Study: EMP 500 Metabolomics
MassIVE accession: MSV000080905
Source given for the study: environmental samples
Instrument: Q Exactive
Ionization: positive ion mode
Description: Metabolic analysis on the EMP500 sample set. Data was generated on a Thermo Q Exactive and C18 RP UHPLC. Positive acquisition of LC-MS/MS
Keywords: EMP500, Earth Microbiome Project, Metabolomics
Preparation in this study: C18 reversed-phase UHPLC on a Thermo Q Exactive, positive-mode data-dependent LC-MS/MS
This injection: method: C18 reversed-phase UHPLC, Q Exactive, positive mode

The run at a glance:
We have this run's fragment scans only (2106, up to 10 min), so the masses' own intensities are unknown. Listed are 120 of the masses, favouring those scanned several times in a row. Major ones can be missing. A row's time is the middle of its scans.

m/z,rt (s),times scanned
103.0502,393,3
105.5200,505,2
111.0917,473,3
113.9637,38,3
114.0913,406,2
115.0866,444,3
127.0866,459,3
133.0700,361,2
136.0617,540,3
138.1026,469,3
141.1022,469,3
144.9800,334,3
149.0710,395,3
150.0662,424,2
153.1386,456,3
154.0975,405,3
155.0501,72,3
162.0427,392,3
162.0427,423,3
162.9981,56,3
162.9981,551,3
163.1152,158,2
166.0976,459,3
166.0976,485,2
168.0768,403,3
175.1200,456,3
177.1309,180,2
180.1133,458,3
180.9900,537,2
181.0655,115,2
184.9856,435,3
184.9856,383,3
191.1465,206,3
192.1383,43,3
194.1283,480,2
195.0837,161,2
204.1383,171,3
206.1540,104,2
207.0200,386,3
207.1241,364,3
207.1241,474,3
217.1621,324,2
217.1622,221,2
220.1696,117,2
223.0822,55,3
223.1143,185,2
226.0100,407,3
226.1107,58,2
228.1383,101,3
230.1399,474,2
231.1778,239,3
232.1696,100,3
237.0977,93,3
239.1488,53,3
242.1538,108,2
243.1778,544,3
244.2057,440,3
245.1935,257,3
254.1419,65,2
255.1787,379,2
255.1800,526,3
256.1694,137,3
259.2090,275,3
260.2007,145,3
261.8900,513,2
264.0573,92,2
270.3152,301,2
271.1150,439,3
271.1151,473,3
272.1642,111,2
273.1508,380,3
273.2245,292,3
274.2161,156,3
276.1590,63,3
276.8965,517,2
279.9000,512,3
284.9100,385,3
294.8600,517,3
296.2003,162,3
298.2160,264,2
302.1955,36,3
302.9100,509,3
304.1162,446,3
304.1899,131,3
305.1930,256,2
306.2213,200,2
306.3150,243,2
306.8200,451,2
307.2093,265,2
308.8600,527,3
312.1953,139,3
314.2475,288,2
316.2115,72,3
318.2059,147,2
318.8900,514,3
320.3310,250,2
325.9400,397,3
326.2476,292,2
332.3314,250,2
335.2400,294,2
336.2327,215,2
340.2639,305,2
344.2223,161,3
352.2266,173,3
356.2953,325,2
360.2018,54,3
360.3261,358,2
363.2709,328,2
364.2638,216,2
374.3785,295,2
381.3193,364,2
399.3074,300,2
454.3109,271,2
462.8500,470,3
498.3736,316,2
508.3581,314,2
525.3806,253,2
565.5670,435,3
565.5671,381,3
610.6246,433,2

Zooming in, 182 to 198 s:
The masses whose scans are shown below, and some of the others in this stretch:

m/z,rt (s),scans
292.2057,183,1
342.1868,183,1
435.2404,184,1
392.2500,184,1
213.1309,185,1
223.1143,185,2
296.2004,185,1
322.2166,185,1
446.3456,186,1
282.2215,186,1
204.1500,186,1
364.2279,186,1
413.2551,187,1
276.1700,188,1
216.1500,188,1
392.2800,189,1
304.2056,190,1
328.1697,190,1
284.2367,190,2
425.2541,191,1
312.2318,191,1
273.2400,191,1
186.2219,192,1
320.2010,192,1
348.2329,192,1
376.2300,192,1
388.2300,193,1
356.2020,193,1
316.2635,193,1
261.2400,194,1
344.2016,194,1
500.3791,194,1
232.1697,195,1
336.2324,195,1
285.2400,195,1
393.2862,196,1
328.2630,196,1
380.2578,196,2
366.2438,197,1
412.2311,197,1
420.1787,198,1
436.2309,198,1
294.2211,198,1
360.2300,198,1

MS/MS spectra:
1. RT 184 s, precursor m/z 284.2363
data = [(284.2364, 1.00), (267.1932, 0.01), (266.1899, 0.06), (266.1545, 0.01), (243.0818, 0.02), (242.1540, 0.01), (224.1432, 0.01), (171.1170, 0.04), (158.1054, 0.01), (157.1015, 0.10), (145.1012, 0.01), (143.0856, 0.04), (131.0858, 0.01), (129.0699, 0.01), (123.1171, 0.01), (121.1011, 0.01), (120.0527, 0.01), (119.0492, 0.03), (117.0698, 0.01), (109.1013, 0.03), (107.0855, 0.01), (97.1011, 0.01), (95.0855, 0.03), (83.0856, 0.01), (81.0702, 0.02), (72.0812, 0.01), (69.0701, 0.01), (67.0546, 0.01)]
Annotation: Ion formula C20H30N+; adduct and structure open. Estimated probability 0.99.
Peak formulas, by exact mass:
67.0546 C5H7+
69.0701 C5H9+
72.0812 C4H10N+
81.0702 C6H9+
83.0856 C6H11+
95.0855 C7H11+
97.1011 C7H13+
107.0855 C8H11+
109.1013 C8H13+
117.0698 C9H9+
121.1011 C9H13+
123.1171 C9H15+
129.0699 C10H9+
131.0858 C10H11+
143.0856 C11H11+
145.1012 C11H13+
157.1015 C12H13+
171.1170 C13H15+
284.2364 C20H30N+ (precursor)

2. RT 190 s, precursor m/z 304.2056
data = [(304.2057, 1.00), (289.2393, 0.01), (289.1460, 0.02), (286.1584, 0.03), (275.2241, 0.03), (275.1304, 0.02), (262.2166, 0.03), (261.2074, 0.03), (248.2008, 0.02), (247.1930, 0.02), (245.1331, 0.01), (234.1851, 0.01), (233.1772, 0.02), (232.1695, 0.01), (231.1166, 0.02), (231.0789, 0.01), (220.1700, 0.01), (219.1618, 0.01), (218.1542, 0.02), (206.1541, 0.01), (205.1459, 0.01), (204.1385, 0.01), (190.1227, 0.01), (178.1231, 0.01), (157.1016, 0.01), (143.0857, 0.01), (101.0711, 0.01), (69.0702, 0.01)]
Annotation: Ion formula C22H26N+; adduct and structure open. This ion alone may not settle the call.

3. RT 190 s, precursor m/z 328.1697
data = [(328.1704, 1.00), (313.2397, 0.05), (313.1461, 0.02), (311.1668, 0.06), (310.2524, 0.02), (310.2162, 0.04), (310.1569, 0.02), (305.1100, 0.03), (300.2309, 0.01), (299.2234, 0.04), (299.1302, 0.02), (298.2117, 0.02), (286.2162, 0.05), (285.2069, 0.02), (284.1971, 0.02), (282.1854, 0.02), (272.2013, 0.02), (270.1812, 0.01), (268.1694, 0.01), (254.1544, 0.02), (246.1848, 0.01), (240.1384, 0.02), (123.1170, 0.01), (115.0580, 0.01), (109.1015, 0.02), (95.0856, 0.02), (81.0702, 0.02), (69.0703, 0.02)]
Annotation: Fragments with one fitting formula: 123.1170 C9H15+, 109.1015 C8H13+, 95.0856 C7H11+, 81.0702 C6H9+, 69.0703 C5H9+. No confident formula. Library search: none.

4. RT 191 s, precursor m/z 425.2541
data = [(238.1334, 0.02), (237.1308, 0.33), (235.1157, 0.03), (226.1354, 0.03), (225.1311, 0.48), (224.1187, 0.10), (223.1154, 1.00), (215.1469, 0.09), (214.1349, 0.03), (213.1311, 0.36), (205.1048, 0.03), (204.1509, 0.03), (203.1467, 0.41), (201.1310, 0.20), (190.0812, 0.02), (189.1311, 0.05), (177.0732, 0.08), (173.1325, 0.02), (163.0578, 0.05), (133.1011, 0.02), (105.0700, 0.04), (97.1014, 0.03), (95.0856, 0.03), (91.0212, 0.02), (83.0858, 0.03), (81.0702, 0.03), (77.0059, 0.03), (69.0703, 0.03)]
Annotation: Tentative composition C23H37O7+. A better scan would help confirm this.

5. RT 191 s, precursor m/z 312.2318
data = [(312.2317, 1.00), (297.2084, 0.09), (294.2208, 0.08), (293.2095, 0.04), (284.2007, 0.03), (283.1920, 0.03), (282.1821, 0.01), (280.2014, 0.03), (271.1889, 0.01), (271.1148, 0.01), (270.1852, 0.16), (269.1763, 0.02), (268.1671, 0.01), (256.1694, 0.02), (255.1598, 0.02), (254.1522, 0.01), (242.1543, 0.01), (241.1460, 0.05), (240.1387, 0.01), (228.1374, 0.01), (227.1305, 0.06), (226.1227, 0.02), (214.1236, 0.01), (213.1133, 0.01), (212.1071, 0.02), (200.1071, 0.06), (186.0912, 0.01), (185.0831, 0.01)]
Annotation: C21H30NO+; most likely C21H29NO as [M+H]+. No structure assigned. Estimated probability 0.85.
Peak formulas, by exact mass:
186.0912 C12H12NO+
200.1071 C13H14NO+
212.1071 C14H14NO+
214.1236 C14H16NO+ (C7H14 lost)
226.1227 C15H16NO+ (C6H14 lost)
227.1305 C15H17NO+•
228.1374 C15H18NO+ (C6H12 lost)
240.1387 C16H18NO+ (C5H12 lost)
241.1460 C16H19NO+•
242.1543 C16H20NO+ (C5H10 lost)
256.1694 C17H22NO+ (C4H8 lost)
269.1763 C18H23NO+•
270.1852 C18H24NO+ (C3H6 lost)
283.1920 C19H25NO+•
284.2007 C19H26NO+ (C2H4 lost)
294.2208 C21H28N+ (H2O lost)
297.2084 C20H27NO+•
312.2317 C21H30NO+ (precursor)

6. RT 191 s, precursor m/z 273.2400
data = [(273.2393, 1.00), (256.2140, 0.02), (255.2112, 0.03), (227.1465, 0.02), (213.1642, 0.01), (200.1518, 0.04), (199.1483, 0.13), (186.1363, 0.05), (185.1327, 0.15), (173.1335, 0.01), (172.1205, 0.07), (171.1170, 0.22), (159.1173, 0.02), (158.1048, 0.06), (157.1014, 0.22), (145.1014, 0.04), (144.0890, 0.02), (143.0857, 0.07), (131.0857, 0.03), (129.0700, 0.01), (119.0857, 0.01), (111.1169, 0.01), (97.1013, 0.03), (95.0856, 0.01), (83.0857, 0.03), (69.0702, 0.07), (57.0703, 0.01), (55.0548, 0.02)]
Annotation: Fragments with one fitting formula: 69.0702 C5H9+, 57.0703 C4H9+, 55.0548 C4H7+. No confident formula. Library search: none.

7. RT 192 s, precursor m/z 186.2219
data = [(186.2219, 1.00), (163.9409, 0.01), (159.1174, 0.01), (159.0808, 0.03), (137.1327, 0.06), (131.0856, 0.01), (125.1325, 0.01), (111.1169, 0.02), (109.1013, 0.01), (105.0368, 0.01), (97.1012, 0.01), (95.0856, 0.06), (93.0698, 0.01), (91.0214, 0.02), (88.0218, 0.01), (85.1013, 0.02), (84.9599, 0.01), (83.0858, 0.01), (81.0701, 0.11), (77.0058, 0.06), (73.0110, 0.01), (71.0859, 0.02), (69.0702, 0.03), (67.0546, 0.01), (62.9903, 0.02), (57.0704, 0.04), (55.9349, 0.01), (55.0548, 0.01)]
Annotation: Ion formula C12H28N+; adduct and structure open.

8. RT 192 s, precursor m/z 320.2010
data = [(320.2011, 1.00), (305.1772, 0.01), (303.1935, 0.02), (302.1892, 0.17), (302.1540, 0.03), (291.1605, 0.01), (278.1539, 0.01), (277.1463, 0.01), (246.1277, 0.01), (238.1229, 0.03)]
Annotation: Tentative composition C22H26NO+. Estimated probability 0.88.
Peak formulas, by exact mass:
238.1229 C16H16NO+ (C6H10 lost)
278.1539 C19H20NO+ (C3H6 lost)
302.1892 C22H24N+ (H2O lost)
320.2011 C22H26NO+ (precursor)

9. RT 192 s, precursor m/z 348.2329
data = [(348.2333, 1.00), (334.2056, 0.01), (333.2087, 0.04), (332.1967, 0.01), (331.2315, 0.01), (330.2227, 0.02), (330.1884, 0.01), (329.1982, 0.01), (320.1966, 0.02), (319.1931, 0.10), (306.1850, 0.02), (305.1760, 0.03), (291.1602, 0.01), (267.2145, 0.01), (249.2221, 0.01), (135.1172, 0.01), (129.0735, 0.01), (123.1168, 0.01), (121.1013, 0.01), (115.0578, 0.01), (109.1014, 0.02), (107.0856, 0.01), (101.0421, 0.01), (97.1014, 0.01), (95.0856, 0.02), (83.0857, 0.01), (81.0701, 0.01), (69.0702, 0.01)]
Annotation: Tentative composition C24H30NO+. Estimated probability 0.83.
Peak formulas, by exact mass:
69.0702 C5H9+
81.0701 C6H9+
83.0857 C6H11+
95.0856 C7H11+
97.1014 C7H13+
107.0856 C8H11+
109.1014 C8H13+
121.1013 C9H13+
123.1168 C9H15+
135.1172 C10H15+
305.1760 C21H23NO+•
306.1850 C21H24NO+ (C3H6 lost)
319.1931 C22H25NO+•
330.2227 C24H28N+ (H2O lost)
333.2087 C23H27NO+•
348.2333 C24H30NO+ (precursor)

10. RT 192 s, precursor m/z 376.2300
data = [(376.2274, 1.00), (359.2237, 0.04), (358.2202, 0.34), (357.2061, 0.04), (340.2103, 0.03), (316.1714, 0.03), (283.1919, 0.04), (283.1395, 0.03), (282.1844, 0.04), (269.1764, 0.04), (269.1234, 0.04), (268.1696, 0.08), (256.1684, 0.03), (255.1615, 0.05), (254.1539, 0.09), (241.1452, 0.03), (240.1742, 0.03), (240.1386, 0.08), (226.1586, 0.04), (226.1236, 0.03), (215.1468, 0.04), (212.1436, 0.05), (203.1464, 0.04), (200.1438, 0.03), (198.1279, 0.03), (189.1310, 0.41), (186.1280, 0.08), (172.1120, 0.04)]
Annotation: Precursor loses H2O to 358.2202. Ranked ion formulas (unconfirmed): C22H34NO2S+, score 0.85. Top candidate: [M+H]+ of C22H33NO2S. Under C22H34NO2S+: fragments: 358.2202 C22H32NOS+, 340.2103 C22H30NS+, 316.1714 C19H26NOS+, 282.1844 C19H24NO+, 268.1696 C18H22NO+, 256.1684 C17H22NO+, 254.1539 C17H20NO+, 240.1742 C17H22N+, 240.1386 C16H18NO+, 226.1586 C16H20N+, 226.1236 C15H16NO+, 215.1468 C12H23OS+, 212.1436 C15H18N+, 203.1464 C11H23OS+, 200.1438 C14H18N+, 198.1279 C14H16N+, 189.1310 C10H21OS+, 186.1280 C13H16N+, 172.1120 C12H14N+. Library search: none.

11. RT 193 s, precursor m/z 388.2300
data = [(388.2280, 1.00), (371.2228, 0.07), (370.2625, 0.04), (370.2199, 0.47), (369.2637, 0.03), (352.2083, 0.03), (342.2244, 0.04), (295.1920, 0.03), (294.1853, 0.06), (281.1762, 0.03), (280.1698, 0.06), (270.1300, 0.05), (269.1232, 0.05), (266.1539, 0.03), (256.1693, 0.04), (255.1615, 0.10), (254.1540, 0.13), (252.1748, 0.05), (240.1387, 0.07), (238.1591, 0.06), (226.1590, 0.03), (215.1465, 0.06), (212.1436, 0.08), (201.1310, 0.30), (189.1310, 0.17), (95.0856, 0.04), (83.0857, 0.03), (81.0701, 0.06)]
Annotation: Precursor loses H2O to 370.2199. Ranked ion formulas (unconfirmed): C23H34NO2S+, score 0.81. Top candidate: [M+H]+ of C23H33NO2S. Under C23H34NO2S+: assigned ions: 370.2199 C23H32NOS+, 352.2083 C23H30NS+, 342.2244 C22H32NS+, 294.1853 C20H24NO+, 280.1698 C19H22NO+, 270.1300 C17H20NS+, 266.1539 C18H20NO+, 256.1693 C17H22NO+, 254.1540 C17H20NO+, 252.1748 C18H22N+, 240.1387 C16H18NO+, 238.1591 C17H20N+, 226.1590 C16H20N+, 215.1465 C12H23OS+, 212.1436 C15H18N+, 201.1310 C11H21OS+, 189.1310 C10H21OS+, 95.0856 C7H11+, 83.0857 C6H11+, 81.0701 C6H9+. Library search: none.

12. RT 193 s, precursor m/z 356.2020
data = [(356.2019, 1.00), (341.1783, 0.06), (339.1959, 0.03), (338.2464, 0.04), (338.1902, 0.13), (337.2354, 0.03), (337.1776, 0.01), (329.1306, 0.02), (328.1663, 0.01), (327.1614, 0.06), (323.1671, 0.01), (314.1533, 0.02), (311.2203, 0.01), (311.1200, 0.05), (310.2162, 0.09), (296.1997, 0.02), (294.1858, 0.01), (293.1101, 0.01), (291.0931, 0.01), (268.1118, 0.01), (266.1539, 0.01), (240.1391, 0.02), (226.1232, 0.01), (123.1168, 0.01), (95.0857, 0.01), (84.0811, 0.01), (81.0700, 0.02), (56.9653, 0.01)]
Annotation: Probably not a sample metabolite as such: calcium adduct ion, CaC18H35NOCl+. Estimated probability 0.51.

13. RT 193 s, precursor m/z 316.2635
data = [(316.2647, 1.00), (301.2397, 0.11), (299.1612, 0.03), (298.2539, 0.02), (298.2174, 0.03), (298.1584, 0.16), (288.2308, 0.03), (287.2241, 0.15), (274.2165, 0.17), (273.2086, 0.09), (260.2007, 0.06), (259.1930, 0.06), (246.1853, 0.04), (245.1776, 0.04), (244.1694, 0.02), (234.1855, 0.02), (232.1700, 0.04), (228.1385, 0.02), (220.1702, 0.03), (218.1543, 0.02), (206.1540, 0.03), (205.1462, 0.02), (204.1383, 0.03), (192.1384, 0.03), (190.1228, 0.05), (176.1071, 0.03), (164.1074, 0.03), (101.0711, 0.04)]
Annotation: C21H34NO+; most likely C21H33NO as [M+H]+. No structure assigned. Estimated probability 0.86.
Peak formulas, by exact mass:
164.1074 C10H14NO+
176.1071 C11H14NO+
190.1228 C12H16NO+
192.1384 C12H18NO+
204.1383 C13H18NO+
205.1462 C13H19NO+•
206.1540 C13H20NO+
218.1543 C14H20NO+ (C7H14 lost)
220.1702 C14H22NO+ (C7H12 lost)
232.1700 C15H22NO+ (C6H12 lost)
234.1855 C15H24NO+ (C6H10 lost)
244.1694 C16H22NO+ (C5H12 lost)
245.1776 C16H23NO+•
246.1853 C16H24NO+ (C5H10 lost)
259.1930 C17H25NO+•
260.2007 C17H26NO+ (C4H8 lost)
273.2086 C18H27NO+•
274.2165 C18H28NO+ (C3H6 lost)
287.2241 C19H29NO+•
288.2308 C19H30NO+ (C2H4 lost)
298.2539 C21H32N+ (H2O lost)
301.2397 C20H31NO+•
316.2647 C21H34NO+ (precursor)

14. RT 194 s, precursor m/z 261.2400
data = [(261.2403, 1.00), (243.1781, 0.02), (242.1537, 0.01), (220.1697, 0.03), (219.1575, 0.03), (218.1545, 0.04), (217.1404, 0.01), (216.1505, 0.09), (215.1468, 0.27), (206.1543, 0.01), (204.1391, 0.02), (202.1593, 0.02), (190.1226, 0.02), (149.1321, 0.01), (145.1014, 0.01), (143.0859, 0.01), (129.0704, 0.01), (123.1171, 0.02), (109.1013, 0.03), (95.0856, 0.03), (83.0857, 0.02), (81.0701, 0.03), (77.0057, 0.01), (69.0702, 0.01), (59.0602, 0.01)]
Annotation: Fragments with one fitting formula: 59.0602 C2H7N2+. No confident formula. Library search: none.

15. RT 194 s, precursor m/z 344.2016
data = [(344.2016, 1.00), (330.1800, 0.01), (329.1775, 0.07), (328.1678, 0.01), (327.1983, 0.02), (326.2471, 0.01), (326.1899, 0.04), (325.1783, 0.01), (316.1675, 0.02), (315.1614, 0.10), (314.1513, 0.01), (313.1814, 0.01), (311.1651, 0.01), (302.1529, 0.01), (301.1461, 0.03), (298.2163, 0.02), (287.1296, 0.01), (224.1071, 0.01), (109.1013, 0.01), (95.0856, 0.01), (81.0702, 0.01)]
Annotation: Formula C24H25NO ([M+H]+), rings plus double bonds: 13. No structure assigned.
Peak formulas, by exact mass:
81.0702 C6H9+
95.0856 C7H11+
109.1013 C8H13+
224.1071 C15H14NO+
301.1461 C21H19NO+•
302.1529 C21H20NO+ (C3H6 lost)
313.1814 C23H23N+•
315.1614 C22H21NO+•
326.1899 C24H24N+ (H2O lost)
327.1983 C24H25N+•
329.1775 C23H23NO+•
344.2016 C24H26NO+ (precursor)

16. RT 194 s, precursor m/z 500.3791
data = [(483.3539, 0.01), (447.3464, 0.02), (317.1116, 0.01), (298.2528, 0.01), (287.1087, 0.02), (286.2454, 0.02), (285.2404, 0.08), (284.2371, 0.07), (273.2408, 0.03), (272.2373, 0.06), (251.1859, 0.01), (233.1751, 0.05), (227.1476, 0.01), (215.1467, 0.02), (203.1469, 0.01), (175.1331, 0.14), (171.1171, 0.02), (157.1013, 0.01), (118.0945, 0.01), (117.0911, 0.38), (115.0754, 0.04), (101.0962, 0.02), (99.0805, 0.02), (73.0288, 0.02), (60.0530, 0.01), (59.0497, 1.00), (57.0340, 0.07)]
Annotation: Likely PPG (8), CC(O)COC(C)COC(C)COC(C)COC(C)COC(C)COC(C)COC(C)CO (C24H50O9, [M+NH4]+). Estimated probability 0.71. Likely class: Organooxygen compounds.
Peak formulas, by exact mass:
57.0340 C3H5O+
59.0497 C3H7O+
117.0911 C6H13O2+
175.1331 C9H19O3+
233.1751 C12H25O4+
272.2373 C19H30N+
Structure candidates for C24H50O9 [M+NH4]+, most likely first:
PPG (8), CC(O)COC(C)COC(C)COC(C)COC(C)COC(C)COC(C)COC(C)CO 0.71
CC(O)COC(C)COC(C)COC(C)COCC(C)OCC(C)OCC(C)OCC(C)O 0.06
other 0.23

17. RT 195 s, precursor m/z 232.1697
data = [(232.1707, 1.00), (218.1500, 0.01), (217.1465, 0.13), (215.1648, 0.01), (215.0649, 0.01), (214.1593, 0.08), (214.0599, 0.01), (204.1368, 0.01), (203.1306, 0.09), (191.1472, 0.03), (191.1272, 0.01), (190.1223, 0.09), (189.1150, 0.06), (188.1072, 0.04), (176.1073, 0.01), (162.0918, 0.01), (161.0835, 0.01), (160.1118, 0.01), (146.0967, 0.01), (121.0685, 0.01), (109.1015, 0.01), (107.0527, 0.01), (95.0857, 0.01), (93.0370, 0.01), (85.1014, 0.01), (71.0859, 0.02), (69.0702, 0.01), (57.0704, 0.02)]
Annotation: Ion formula C15H22NO+; adduct and structure open. Estimated probability 0.99.
Peak formulas, by exact mass:
57.0704 C4H9+
69.0702 C5H9+
71.0859 C5H11+
85.1014 C6H13+
95.0857 C7H11+
109.1015 C8H13+
146.0967 C10H12N+ (C5H10O lost)
160.1118 C11H14N+ (C4H8O lost)
162.0918 C10H12NO+ (C5H10 lost)
176.1073 C11H14NO+ (C4H8 lost)
188.1072 C12H14NO+ (C3H8 lost)
189.1150 C12H15NO+•
190.1223 C12H16NO+ (C3H6 lost)
203.1306 C13H17NO+•
214.1593 C15H20N+ (H2O lost)
217.1465 C14H19NO+•
232.1707 C15H22NO+ (precursor)

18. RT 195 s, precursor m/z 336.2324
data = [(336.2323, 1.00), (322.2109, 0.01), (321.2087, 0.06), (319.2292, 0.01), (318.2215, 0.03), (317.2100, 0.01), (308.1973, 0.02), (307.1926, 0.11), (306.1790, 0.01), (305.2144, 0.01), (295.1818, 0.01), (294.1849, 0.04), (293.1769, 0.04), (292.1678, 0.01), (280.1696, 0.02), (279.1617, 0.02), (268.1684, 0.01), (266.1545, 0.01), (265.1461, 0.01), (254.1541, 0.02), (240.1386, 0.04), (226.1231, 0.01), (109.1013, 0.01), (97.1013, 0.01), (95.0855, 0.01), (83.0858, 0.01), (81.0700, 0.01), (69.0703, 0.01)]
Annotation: Ion formula C23H30NO+; adduct and structure open. Estimated probability 0.99.
Peak formulas, by exact mass:
69.0703 C5H9+
81.0700 C6H9+
83.0858 C6H11+
95.0855 C7H11+
97.1013 C7H13+
109.1013 C8H13+
226.1231 C15H16NO+
240.1386 C16H18NO+ (C7H12 lost)
254.1541 C17H20NO+ (C6H10 lost)
266.1545 C18H20NO+ (C5H10 lost)
268.1684 C18H22NO+ (C5H8 lost)
279.1617 C19H21NO+•
280.1696 C19H22NO+ (C4H8 lost)
293.1769 C20H23NO+•
294.1849 C20H24NO+ (C3H6 lost)
307.1926 C21H25NO+•
318.2215 C23H28N+ (H2O lost)
319.2292 C23H29N+•
321.2087 C22H27NO+•
336.2323 C23H30NO+ (precursor)

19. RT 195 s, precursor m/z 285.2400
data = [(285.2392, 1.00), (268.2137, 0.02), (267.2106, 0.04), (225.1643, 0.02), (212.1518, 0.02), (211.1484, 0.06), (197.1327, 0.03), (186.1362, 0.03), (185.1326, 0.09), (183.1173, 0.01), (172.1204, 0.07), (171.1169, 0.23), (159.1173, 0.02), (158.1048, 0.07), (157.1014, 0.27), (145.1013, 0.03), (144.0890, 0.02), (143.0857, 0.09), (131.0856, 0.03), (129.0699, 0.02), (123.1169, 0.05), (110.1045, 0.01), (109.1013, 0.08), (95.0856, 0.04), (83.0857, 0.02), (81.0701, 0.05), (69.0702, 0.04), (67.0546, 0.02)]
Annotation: Fragments with one fitting formula: 83.0857 C6H11+, 81.0701 C6H9+, 69.0702 C5H9+, 67.0546 C5H7+. No confident formula. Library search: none.

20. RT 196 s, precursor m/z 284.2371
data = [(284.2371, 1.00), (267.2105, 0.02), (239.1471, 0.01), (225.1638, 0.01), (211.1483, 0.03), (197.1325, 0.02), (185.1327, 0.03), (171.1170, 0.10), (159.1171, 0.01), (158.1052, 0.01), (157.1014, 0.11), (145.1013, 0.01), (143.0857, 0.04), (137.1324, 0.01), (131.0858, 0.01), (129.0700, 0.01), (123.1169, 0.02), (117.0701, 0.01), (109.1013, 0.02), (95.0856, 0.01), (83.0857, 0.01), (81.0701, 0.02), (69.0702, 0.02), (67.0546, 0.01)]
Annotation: Ion formula C20H30N+; adduct and structure open. Estimated probability 0.99.
Peak formulas, by exact mass:
67.0546 C5H7+
69.0702 C5H9+
81.0701 C6H9+
83.0857 C6H11+
95.0856 C7H11+
109.1013 C8H13+
117.0701 C9H9+
123.1169 C9H15+
129.0700 C10H9+
131.0858 C10H11+
137.1324 C10H17+
143.0857 C11H11+
145.1013 C11H13+
157.1014 C12H13+
159.1171 C12H15+
171.1170 C13H15+
185.1327 C14H17+ (C6H13N lost)
197.1325 C15H17+ (C5H13N lost)
211.1483 C16H19+ (C4H11N lost)
225.1638 C17H21+ (C3H9N lost)
267.2105 C20H27+ (NH3 lost)
284.2371 C20H30N+ (precursor)

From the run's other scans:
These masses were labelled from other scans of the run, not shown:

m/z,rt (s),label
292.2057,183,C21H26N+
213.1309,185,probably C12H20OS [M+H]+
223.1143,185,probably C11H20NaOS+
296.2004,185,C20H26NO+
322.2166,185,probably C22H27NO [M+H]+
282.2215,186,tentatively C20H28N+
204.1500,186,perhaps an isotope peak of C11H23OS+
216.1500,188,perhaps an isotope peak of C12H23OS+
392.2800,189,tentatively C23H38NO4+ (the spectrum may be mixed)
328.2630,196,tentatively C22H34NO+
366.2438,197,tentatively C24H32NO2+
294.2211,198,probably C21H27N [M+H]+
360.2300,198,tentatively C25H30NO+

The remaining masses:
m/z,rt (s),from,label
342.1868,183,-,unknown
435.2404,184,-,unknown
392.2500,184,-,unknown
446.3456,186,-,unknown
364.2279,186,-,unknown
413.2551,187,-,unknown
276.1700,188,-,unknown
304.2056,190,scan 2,probably C22H26N+
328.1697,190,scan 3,unknown
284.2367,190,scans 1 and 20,C20H30N+
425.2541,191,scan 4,tentatively C23H37O7+
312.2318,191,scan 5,probably C21H29NO [M+H]+
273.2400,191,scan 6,unknown
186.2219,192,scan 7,probably C12H28N+
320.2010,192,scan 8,tentatively C22H26NO+
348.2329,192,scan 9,tentatively C24H30NO+
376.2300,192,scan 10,unknown
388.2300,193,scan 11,unknown
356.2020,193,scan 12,probably a calcium adduct ion
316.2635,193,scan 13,probably C21H33NO [M+H]+
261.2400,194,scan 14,unknown
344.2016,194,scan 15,probably C24H25NO [M+H]+
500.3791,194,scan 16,"likely PPG (8), C24H50O9 [M+NH4]+, usually a lab contaminant"
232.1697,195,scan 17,C15H22NO+
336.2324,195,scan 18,C23H30NO+
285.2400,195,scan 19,unknown
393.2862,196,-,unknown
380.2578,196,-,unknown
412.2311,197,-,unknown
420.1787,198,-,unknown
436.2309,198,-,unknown